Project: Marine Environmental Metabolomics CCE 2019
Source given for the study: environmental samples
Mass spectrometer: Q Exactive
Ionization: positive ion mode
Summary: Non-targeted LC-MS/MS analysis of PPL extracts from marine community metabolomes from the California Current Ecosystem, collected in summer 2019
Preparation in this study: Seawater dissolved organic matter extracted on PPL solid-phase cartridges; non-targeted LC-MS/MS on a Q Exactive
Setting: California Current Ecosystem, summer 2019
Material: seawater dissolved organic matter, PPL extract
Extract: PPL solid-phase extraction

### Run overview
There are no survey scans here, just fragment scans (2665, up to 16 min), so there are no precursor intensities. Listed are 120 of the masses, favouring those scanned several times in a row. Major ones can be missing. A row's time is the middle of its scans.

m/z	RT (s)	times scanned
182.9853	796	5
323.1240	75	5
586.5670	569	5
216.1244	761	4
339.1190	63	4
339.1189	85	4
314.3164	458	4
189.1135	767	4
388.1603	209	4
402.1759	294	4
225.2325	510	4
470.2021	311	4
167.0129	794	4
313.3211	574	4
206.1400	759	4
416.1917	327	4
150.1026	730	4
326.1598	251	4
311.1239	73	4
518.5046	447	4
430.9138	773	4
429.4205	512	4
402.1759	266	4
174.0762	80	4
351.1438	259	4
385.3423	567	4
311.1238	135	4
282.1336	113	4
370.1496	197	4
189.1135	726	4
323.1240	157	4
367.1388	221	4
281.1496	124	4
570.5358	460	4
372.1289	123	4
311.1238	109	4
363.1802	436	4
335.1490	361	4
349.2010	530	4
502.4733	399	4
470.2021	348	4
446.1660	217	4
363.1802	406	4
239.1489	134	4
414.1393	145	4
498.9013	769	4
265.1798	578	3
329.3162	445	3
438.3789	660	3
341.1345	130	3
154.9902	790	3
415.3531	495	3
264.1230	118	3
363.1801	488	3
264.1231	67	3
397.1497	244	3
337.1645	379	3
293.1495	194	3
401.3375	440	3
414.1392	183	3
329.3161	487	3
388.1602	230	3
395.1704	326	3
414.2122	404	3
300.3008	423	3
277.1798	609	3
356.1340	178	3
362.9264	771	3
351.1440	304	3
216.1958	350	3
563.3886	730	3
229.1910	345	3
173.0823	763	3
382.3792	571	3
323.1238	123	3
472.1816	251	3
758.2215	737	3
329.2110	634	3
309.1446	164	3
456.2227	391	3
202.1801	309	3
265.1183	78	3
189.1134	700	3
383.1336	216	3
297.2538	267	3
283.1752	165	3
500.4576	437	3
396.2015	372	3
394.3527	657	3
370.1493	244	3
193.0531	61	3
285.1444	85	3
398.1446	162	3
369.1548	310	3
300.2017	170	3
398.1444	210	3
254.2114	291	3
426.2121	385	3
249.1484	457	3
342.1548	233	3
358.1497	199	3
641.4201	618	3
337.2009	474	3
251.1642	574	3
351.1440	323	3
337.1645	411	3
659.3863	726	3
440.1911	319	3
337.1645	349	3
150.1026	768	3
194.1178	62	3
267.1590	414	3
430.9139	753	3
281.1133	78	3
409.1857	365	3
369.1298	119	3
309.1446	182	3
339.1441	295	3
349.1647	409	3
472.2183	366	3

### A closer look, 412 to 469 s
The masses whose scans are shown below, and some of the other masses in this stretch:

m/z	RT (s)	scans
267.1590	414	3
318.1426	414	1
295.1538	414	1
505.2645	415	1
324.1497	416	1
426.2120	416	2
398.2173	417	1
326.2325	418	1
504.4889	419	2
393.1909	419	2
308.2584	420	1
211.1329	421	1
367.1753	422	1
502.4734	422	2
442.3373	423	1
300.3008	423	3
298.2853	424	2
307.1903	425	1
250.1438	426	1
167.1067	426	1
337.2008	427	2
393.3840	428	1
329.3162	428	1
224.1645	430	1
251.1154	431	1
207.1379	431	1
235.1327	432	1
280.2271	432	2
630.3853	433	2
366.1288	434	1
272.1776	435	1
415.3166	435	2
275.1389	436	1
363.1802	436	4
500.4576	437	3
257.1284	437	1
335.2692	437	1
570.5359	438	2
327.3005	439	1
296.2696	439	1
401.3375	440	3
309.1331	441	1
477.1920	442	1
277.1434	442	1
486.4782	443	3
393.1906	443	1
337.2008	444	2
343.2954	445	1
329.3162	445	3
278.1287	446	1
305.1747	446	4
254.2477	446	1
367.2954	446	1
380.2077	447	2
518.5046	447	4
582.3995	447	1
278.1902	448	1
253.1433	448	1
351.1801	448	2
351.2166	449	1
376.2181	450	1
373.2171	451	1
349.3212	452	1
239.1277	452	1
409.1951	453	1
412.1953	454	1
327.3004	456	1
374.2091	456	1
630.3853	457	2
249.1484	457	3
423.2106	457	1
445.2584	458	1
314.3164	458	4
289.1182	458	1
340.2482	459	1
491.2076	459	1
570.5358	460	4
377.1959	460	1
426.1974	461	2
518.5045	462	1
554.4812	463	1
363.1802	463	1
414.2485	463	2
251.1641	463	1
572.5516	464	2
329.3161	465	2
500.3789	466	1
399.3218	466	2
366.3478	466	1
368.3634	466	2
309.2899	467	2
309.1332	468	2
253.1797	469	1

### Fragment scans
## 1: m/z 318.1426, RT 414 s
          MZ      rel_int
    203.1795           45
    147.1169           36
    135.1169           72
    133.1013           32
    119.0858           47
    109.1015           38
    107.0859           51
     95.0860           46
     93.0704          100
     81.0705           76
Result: Likely formula C15H25BrO ([M+NH4]+, ion C15H29BrNO+).
Annotated peaks: 81.0705 C6H9+; 93.0704 C7H9+; 95.0860 C7H11+; 107.0859 C8H11+; 109.1015 C8H13+; 119.0858 C9H11+; 133.1013 C10H13+; 135.1169 C10H15+; 147.1169 C11H15+

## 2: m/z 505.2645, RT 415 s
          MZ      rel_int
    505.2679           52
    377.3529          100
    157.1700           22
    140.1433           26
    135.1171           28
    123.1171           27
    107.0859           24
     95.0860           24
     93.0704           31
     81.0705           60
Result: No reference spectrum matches. No confident formula. By mass alone: 157.1700 C9H21N2+, 140.1433 C9H18N+, 135.1171 C10H15+, 123.1171 C9H15+, 107.0859 C8H11+, 95.0860 C7H11+, 93.0704 C7H9+, 81.0705 C6H9+.

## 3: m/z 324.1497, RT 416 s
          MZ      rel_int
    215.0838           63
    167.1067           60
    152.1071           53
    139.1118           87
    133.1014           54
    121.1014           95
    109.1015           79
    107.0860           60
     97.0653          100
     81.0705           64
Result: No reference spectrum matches. No confident formula. By mass alone: 133.1014 C10H13+, 121.1014 C9H13+, 109.1015 C8H13+, 107.0860 C8H11+, 97.0653 C6H9O+, 81.0705 C6H9+.

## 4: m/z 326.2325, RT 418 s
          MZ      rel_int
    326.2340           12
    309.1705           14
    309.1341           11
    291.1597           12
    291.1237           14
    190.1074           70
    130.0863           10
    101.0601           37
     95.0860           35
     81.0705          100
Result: Likely formula C18H31NO4 ([M+H]+, ion C18H32NO4+).
Annotated peaks: 81.0705 C6H9+; 95.0860 C7H11+; 101.0601 C5H9O2+; 130.0863 C6H12NO2+; 190.1074 C8H16NO4+; 326.2340 C18H32NO4+ precursor

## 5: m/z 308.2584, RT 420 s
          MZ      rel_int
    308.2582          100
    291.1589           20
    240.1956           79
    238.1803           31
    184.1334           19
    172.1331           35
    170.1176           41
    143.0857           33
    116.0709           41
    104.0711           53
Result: Tentative composition C19H34NO2+.
Annotated peaks: 104.0711 C4H10NO2+; 116.0709 C5H10NO2+; 143.0857 C11H11+; 170.1176 C9H16NO2+; 172.1331 C9H18NO2+; 184.1334 C10H18NO2+; 238.1803 C14H24NO2+ loss of C5H10; 240.1956 C14H26NO2+ loss of C5H8; 308.2582 C19H34NO2+ precursor

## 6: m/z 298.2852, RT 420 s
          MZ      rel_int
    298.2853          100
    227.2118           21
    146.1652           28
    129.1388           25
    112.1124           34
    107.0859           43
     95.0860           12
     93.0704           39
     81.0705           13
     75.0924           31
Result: Formula only (level 4): C17H35N3O, [M+H]+.
Annotated peaks: 75.0924 C3H11N2+; 81.0705 C6H9+; 93.0704 C7H9+; 95.0860 C7H11+; 107.0859 C8H11+; 112.1124 C7H14N+; 129.1388 C7H17N2+; 146.1652 C7H20N3+; 227.2118 C13H27N2O+ loss of C4H9N; 298.2853 C17H36N3O+ precursor

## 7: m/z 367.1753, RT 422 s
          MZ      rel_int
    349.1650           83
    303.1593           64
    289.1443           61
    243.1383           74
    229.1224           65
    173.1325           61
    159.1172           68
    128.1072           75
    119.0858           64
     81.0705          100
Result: Likely formula C19H26O7 ([M+H]+, ion C19H27O7+).
Annotated peaks: 81.0705 C6H9+; 119.0858 C9H11+; 159.1172 C12H15+; 173.1325 C13H17+; 229.1224 C15H17O2+; 243.1383 C16H19O2+; 289.1443 C17H21O4+ loss of C2H6O3; 303.1593 C18H23O4+ loss of CH2O2 + H2O; 349.1650 C19H25O6+ loss of H2O

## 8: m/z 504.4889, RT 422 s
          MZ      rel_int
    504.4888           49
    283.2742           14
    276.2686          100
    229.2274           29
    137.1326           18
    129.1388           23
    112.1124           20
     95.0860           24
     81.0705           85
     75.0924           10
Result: Tentative composition C32H62N3O+. Another ion of the same compound would help confirm this.
Annotated peaks: 75.0924 C3H11N2+; 81.0705 C6H9+; 95.0860 C7H11+; 112.1124 C7H14N+; 129.1388 C7H17N2+; 137.1326 C10H17+; 229.2274 C13H29N2O+; 276.2686 C19H34N+; 504.4888 C32H62N3O+ precursor

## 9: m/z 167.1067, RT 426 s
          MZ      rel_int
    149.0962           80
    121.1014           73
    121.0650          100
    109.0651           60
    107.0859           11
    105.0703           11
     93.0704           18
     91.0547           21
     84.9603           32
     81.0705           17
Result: Likely formula C10H14O2 ([M+H]+, ion C10H15O2+).
Annotated peaks: 81.0705 C6H9+ loss of C4H6O2; 91.0547 C7H7+ loss of C3H8O2; 93.0704 C7H9+ loss of C3H6O2; 105.0703 C8H9+ loss of C2H6O2; 107.0859 C8H11+ loss of C2H4O2; 109.0651 C7H9O+ loss of C3H6O; 121.0650 C8H9O+ loss of C2H6O; 121.1014 C9H13+ loss of CH2O2; 149.0962 C10H13O+ loss of H2O

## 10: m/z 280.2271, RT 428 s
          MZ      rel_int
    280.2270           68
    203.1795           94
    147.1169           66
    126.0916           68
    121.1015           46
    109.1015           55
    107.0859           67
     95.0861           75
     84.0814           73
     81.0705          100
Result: Composition C17H30NO2+; not identified further.
Annotated peaks: 81.0705 C6H9+; 84.0814 C5H10N+; 95.0861 C7H11+; 107.0859 C8H11+; 109.1015 C8H13+; 121.1015 C9H13+; 126.0916 C7H12NO+; 147.1169 C11H15+; 203.1795 C15H23+ loss of C2H7NO2; 280.2270 C17H30NO2+ precursor

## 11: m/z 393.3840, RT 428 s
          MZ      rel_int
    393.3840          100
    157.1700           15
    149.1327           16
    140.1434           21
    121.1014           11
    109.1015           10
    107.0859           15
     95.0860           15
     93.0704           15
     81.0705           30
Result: Likely formula C25H48N2O ([M+H]+, ion C25H49N2O+).
Annotated peaks: 81.0705 C6H9+; 93.0704 C7H9+; 95.0860 C7H11+; 107.0859 C8H11+; 109.1015 C8H13+; 121.1014 C9H13+; 140.1434 C9H18N+; 149.1327 C11H17+; 157.1700 C9H21N2+; 393.3840 C25H49N2O+ precursor

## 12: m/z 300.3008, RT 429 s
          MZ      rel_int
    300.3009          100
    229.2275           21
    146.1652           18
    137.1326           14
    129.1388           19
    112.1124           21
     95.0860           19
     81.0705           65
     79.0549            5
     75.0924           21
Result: Likely formula C17H37N3O ([M+H]+, ion C17H38N3O+).
Annotated peaks: 75.0924 C3H11N2+; 79.0549 C6H7+; 81.0705 C6H9+; 95.0860 C7H11+; 112.1124 C7H14N+; 129.1388 C7H17N2+; 137.1326 C10H17+; 146.1652 C7H20N3+; 229.2275 C13H29N2O+ loss of C4H9N; 300.3009 C17H38N3O+ precursor

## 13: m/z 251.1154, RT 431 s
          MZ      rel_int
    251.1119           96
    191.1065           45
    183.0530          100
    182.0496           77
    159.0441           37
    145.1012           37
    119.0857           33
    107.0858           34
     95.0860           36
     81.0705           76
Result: Tentative composition C11H16N5S+. What was isolated is the M+1 isotope of that ion.

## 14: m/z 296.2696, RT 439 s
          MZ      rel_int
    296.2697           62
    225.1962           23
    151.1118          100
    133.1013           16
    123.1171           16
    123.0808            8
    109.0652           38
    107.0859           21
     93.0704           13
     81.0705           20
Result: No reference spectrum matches. No confident formula. By mass alone: 151.1118 C10H15O+, 123.1171 C9H15+, 123.0808 C8H11O+, 109.0652 C7H9O+, 107.0859 C8H11+, 93.0704 C7H9+, 81.0705 C6H9+.

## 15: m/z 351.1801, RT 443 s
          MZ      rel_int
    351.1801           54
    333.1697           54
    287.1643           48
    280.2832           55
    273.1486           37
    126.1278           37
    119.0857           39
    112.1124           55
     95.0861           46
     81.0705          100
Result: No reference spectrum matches. No confident formula. Losses from the precursor: H2O to 333.1697, CH2O2 + H2O to 287.1643. By mass alone: 126.1278 C8H16N+, 119.0857 C9H11+, 112.1124 C7H14N+, 95.0861 C7H11+, 81.0705 C6H9+.

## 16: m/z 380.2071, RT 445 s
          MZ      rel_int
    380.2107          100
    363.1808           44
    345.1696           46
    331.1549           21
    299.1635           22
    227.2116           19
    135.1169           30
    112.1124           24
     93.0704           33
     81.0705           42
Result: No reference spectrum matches. No confident formula. Losses from the precursor: NH3 to 363.1808. By mass alone: 135.1169 C10H15+, 112.1124 C7H14N+, 93.0704 C7H9+, 81.0705 C6H9+.

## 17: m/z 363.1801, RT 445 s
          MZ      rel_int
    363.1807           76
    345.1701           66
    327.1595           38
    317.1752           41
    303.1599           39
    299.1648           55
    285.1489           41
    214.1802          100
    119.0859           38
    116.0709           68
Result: Likely formula C20H26O6 ([M+H]+, ion C20H27O6+).
Annotated peaks: 119.0859 C9H11+; 285.1489 C18H21O3+ loss of C2H6O3; 299.1648 C19H23O3+ loss of CH2O2 + H2O; 303.1599 C18H23O4+ loss of C2H4O2; 317.1752 C19H25O4+ loss of CH2O2; 327.1595 C20H23O4+ loss of 2 H2O; 345.1701 C20H25O5+ loss of H2O; 363.1807 C20H27O6+ precursor

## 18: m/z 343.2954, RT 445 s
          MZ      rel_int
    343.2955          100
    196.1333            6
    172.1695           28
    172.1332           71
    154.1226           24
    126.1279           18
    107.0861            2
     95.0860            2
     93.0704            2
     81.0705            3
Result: Composition C19H39N2O3+; not identified further.
Annotated peaks: 81.0705 C6H9+; 126.1279 C8H16N+; 154.1226 C9H16NO+; 172.1332 C9H18NO2+; 172.1695 C10H22NO+; 343.2955 C19H39N2O3+ precursor

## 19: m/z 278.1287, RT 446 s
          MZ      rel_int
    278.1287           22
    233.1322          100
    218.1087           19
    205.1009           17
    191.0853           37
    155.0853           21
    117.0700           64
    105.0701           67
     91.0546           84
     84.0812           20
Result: Composition C17H16N3O+; not identified further. A better scan would help confirm this.
Annotated peaks: 84.0812 C5H10N+; 91.0546 C7H7+; 105.0701 C8H9+; 117.0700 C9H9+; 155.0853 C12H11+; 191.0853 C15H11+ loss of C2H5N3O; 205.1009 C16H13+ loss of CH3N3O; 278.1287 C17H16N3O+ precursor

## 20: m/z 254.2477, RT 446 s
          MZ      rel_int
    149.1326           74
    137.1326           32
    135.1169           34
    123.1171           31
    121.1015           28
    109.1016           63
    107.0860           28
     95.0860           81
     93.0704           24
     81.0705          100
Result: Composition C16H32NO+; not identified further.
Structure candidates for C16H28O [M+NH4]+, most likely first: 3-methoxy-3,7,11-trimethyldodeca-1,6,10-triene, C=CC(C)(CCC=C(C)CCC=C(C)C)OC, p=0.19; 1-methoxy-3,7,11-trimethyldodeca-2,6,10-triene, COCC=C(C)CCC=C(C)CCC=C(C)C, p=0.05; none of these, p=0.76
Annotated peaks: 81.0705 C6H9+; 93.0704 C7H9+; 95.0860 C7H11+; 107.0860 C8H11+; 109.1016 C8H13+; 121.1015 C9H13+; 123.1171 C9H15+; 135.1169 C10H15+; 137.1326 C10H17+

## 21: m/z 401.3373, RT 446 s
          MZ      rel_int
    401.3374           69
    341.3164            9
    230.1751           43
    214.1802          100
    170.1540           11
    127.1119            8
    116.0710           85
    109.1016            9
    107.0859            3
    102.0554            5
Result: Likely formula C22H44N2O4 ([M+H]+, ion C22H45N2O4+). A better scan would help confirm this.
Annotated peaks: 102.0554 C4H8NO2+; 109.1016 C8H13+; 116.0710 C5H10NO2+; 127.1119 C8H15O+; 170.1540 C10H20NO+; 214.1802 C12H24NO2+; 230.1751 C12H24NO3+; 341.3164 C20H41N2O2+ loss of C2H4O2; 401.3374 C22H45N2O4+ precursor

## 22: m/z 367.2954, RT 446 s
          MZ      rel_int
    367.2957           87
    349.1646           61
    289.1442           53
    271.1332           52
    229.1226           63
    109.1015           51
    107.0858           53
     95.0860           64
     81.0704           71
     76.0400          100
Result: Tentative composition C21H39N2O3+. A better scan would help confirm this.
Annotated peaks: 76.0400 C2H6NO2+; 81.0704 C6H9+; 95.0860 C7H11+; 107.0858 C8H11+; 109.1015 C8H13+; 367.2957 C21H39N2O3+ precursor

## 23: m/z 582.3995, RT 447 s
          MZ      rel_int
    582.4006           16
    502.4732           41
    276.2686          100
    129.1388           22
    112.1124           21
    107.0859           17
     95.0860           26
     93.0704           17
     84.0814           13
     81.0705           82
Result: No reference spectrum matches. No confident formula. By mass alone: 129.1388 C7H17N2+, 112.1124 C7H14N+, 107.0859 C8H11+, 95.0860 C7H11+, 93.0704 C7H9+, 84.0814 C5H10N+, 81.0705 C6H9+.

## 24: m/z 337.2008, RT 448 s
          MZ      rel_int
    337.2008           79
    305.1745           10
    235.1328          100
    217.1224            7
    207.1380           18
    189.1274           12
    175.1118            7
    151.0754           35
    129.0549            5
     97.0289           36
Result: Likely formula C19H28O5 ([M+H]+, ion C19H29O5+).
Annotated peaks: 97.0289 C5H5O2+; 129.0549 C6H9O3+; 151.0754 C9H11O2+; 175.1118 C12H15O+; 189.1274 C13H17O+; 207.1380 C13H19O2+; 217.1224 C14H17O2+; 235.1328 C14H19O3+; 337.2008 C19H29O5+ precursor

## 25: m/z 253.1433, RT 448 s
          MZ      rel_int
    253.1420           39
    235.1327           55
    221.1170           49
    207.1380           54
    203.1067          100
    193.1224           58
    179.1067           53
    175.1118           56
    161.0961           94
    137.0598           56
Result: Likely formula C14H20O4 ([M+H]+, ion C14H21O4+).
Annotated peaks: 137.0598 C8H9O2+; 161.0961 C11H13O+ loss of C3H8O3; 175.1118 C12H15O+ loss of C2H6O3; 179.1067 C11H15O2+ loss of C3H6O2; 193.1224 C12H17O2+ loss of C2H4O2; 203.1067 C13H15O2+; 207.1380 C13H19O2+ loss of CH2O2; 221.1170 C13H17O3+ loss of CH4O; 235.1327 C14H19O3+ loss of H2O; 253.1420 C14H21O4+ precursor

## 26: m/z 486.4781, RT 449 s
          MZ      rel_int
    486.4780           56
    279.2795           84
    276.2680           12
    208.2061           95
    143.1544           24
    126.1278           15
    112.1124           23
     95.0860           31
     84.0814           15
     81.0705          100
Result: Likely formula C32H59N3 ([M+H]+, ion C32H60N3+). A better scan would help confirm this.
Annotated peaks: 81.0705 C6H9+; 84.0814 C5H10N+; 95.0860 C7H11+; 112.1124 C7H14N+; 126.1278 C8H16N+; 143.1544 C8H19N2+; 208.2061 C14H26N+; 279.2795 C18H35N2+; 486.4780 C32H60N3+ precursor

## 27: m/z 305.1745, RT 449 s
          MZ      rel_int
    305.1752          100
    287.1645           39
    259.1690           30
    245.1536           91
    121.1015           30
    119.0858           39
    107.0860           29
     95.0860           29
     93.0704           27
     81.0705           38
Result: [M+H]+ of C18H24O4; probably C=C1CCC(C2CC(=O)OC2=O)C(=O)CCC2C1CC2(C)C or a near isomer.
Structure candidates for C18H24O4 [M+H]+, most likely first: C=C1CCC(C2CC(=O)OC2=O)C(=O)CCC2C1CC2(C)C, p=0.41; none of these, p=0.59
Annotated peaks: 81.0705 C6H9+; 93.0704 C7H9+; 95.0860 C7H11+; 107.0860 C8H11+; 119.0858 C9H11+; 121.1015 C9H13+; 245.1536 C16H21O2+ loss of C2H4O2; 287.1645 C18H23O3+ loss of H2O; 305.1752 C18H25O4+ precursor

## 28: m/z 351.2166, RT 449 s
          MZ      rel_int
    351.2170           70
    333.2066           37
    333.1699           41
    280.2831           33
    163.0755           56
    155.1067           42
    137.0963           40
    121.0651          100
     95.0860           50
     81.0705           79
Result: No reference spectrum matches. No confident formula. Losses from the precursor: H2O to 333.2066. By mass alone: 155.1067 C9H15O2+, 137.0963 C9H13O+, 121.0651 C8H9O+, 95.0860 C7H11+, 81.0705 C6H9+.

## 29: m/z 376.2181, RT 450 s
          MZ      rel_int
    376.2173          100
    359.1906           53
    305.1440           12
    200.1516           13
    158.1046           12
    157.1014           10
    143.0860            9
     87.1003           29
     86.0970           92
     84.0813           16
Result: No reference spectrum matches. No confident formula. By mass alone: 157.1014 C12H13+, 143.0860 C11H11+, 86.0970 C5H12N+, 84.0813 C5H10N+.

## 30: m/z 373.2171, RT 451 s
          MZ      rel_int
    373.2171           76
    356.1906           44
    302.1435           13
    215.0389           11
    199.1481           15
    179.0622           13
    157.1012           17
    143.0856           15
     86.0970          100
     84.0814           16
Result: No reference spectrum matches. No confident formula. Losses from the precursor: NH3 to 356.1906. By mass alone: 157.1012 C12H13+, 143.0856 C11H11+, 86.0970 C5H12N+, 84.0814 C5H10N+.

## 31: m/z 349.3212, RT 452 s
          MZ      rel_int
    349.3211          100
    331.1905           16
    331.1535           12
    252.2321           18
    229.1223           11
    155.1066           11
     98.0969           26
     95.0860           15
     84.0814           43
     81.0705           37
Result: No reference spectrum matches. Formula candidates: C22H41N2O+, score 0.47. By mass alone: 98.0969 C6H12N+, 95.0860 C7H11+, 84.0814 C5H10N+, 81.0705 C6H9+.

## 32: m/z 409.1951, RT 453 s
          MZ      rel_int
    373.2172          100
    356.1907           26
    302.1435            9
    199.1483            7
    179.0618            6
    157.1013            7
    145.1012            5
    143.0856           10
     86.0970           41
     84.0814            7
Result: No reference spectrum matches. No confident formula. By mass alone: 157.1013 C12H13+, 143.0856 C11H11+, 86.0970 C5H12N+, 84.0814 C5H10N+.

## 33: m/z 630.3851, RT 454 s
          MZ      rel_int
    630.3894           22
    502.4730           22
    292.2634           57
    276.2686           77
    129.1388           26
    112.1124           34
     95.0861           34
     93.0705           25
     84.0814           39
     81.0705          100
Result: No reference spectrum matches. No confident formula. By mass alone: 129.1388 C7H17N2+, 112.1124 C7H14N+, 95.0861 C7H11+, 93.0705 C7H9+, 84.0814 C5H10N+, 81.0705 C6H9+.

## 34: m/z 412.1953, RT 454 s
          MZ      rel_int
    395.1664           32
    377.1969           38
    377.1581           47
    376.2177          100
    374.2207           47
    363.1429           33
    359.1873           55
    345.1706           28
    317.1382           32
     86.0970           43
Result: Tentative composition C20H30NO8+. A better scan would help confirm this.

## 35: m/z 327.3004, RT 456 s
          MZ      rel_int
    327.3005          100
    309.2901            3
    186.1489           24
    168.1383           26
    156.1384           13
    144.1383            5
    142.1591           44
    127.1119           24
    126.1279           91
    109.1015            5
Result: Likely formula C19H38N2O2 ([M+H]+, ion C19H39N2O2+).
Annotated peaks: 109.1015 C8H13+; 126.1279 C8H16N+; 127.1119 C8H15O+; 142.1591 C9H20N+; 144.1383 C8H18NO+; 156.1384 C9H18NO+; 168.1383 C10H18NO+; 186.1489 C10H20NO2+; 327.3005 C19H39N2O2+ precursor

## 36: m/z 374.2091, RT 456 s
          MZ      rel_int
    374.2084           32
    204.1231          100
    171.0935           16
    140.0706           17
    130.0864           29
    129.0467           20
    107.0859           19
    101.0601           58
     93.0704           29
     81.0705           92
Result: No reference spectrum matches. Formula candidates: C18H33NO5P+, score 0.13. By mass alone: 140.0706 C7H10NO2+, 130.0864 C6H12NO2+, 107.0859 C8H11+, 101.0601 C5H9O2+, 93.0704 C7H9+, 81.0705 C6H9+.

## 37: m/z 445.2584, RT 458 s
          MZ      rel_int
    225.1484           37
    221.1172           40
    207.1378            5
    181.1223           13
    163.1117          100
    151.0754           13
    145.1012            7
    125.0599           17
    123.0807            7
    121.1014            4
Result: Tentative composition C26H37O6+.
Annotated peaks: 123.0807 C8H11O+; 125.0599 C7H9O2+; 151.0754 C9H11O2+; 163.1117 C11H15O+; 181.1223 C11H17O2+; 207.1378 C13H19O2+; 221.1172 C13H17O3+; 225.1484 C13H21O3+

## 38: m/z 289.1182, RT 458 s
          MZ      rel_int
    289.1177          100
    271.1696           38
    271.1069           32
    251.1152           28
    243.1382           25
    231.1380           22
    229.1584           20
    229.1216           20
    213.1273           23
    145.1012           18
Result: Likely formula C15H16N2O4 ([M+H]+, ion C15H17N2O4+).
Structure candidates for C15H16N2O4 [M+H]+, most likely first: Apaziquone, Cn1c(C=CCO)c(CO)c2c1C(=O)C=C(N1CC1)C2=O, p=0.34; none of these, p=0.66

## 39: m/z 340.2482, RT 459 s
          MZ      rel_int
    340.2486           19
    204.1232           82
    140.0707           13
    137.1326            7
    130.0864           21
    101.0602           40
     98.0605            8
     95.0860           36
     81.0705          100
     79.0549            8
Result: Likely formula C19H33NO4 ([M+H]+, ion C19H34NO4+).
Annotated peaks: 79.0549 C6H7+; 81.0705 C6H9+; 95.0860 C7H11+; 98.0605 C5H8NO+; 101.0602 C5H9O2+; 130.0864 C6H12NO2+; 137.1326 C10H17+; 140.0707 C7H10NO2+; 204.1232 C9H18NO4+; 340.2486 C19H34NO4+ precursor

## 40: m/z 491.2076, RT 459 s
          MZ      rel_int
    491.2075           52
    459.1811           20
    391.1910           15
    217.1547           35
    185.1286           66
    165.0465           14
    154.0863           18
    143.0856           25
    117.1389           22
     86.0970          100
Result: Tentative composition C23H37Cl2N2O5+.
Annotated peaks: 86.0970 C5H12N+; 117.1389 C6H17N2+; 143.0856 C11H11+; 154.0863 C8H12NO2+; 165.0465 C10H10Cl+; 185.1286 C9H17N2O2+; 217.1547 C10H21N2O3+; 391.1910 C22H30ClNO3+•; 491.2075 C23H37Cl2N2O5+ precursor

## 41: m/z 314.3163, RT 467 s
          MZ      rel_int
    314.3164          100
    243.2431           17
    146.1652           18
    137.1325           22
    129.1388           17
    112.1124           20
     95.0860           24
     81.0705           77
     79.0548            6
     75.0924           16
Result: Likely formula C18H39N3O ([M+H]+, ion C18H40N3O+).
Annotated peaks: 75.0924 C3H11N2+; 79.0548 C6H7+; 81.0705 C6H9+; 95.0860 C7H11+; 112.1124 C7H14N+; 129.1388 C7H17N2+; 137.1325 C10H17+; 146.1652 C7H20N3+; 243.2431 C14H31N2O+ loss of C4H9N; 314.3164 C18H40N3O+ precursor

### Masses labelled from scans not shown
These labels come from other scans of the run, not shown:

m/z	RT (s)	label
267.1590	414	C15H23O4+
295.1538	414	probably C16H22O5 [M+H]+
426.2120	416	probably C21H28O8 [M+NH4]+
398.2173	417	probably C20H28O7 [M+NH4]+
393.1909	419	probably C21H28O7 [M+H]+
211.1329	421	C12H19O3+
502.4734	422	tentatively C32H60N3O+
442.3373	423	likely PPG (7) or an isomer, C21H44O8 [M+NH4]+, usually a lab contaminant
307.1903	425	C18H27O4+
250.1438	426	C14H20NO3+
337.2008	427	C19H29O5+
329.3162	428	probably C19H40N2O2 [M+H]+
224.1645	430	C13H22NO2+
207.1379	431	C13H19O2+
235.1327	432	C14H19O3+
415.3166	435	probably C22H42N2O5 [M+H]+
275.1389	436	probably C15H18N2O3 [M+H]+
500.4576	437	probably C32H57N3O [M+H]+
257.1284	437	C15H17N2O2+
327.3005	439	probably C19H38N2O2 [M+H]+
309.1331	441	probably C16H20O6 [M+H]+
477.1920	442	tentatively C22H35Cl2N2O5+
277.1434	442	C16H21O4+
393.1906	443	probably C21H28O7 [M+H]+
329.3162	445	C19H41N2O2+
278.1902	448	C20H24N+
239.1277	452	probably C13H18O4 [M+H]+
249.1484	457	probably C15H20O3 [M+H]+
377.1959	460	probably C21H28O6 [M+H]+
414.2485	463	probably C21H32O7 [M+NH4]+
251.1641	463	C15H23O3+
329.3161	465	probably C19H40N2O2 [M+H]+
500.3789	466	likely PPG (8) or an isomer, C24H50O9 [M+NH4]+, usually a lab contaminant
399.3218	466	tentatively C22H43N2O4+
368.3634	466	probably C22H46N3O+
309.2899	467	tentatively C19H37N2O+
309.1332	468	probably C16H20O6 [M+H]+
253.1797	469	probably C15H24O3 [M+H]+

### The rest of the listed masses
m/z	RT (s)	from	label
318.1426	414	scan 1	probably C15H25BrO [M+NH4]+
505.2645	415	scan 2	not assigned
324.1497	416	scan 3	not assigned
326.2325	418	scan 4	probably C18H31NO4 [M+H]+
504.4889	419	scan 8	tentatively C32H62N3O+
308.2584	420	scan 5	tentatively C19H34NO2+
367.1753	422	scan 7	probably C19H26O7 [M+H]+
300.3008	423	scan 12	probably C17H37N3O [M+H]+
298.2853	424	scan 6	probably C17H35N3O [M+H]+
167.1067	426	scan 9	probably C10H14O2 [M+H]+
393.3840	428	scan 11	probably C25H48N2O [M+H]+
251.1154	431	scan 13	perhaps an isotope peak of C11H16N5S+
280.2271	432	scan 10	C17H30NO2+
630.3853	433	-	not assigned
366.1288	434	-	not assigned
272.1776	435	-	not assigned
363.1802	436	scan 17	probably C20H26O6 [M+H]+
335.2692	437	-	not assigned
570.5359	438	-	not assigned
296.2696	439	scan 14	not assigned
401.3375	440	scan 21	probably C22H44N2O4 [M+H]+
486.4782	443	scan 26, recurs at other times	probably C32H59N3 [M+H]+ (perhaps background, or a peak's tail)
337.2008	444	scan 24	probably C19H28O5 [M+H]+
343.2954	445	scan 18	C19H39N2O3+
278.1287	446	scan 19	probably C17H16N3O+
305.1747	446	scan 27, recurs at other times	likely C=C1CCC(C2CC(=O)OC2=O)C(=O)CCC2C1CC2(C)C or an isomer, C18H24O4 [M+H]+ (perhaps background, or a peak's tail)
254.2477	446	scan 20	C16H32NO+
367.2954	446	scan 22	tentatively C21H39N2O3+
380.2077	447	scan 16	not assigned
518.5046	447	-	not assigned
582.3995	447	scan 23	not assigned
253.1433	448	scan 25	probably C14H20O4 [M+H]+
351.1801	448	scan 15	not assigned
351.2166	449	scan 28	not assigned
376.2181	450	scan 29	not assigned
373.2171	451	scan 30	not assigned
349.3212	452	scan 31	not assigned
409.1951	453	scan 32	not assigned
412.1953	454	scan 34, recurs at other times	tentatively C20H30NO8+ (perhaps background, or a peak's tail)
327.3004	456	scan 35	probably C19H38N2O2 [M+H]+
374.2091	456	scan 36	not assigned
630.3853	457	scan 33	not assigned
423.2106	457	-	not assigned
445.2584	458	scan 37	tentatively C26H37O6+
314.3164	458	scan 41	probably C18H39N3O [M+H]+
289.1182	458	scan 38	probably C15H16N2O4 [M+H]+
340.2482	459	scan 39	probably C19H33NO4 [M+H]+
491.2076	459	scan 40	tentatively C23H37Cl2N2O5+
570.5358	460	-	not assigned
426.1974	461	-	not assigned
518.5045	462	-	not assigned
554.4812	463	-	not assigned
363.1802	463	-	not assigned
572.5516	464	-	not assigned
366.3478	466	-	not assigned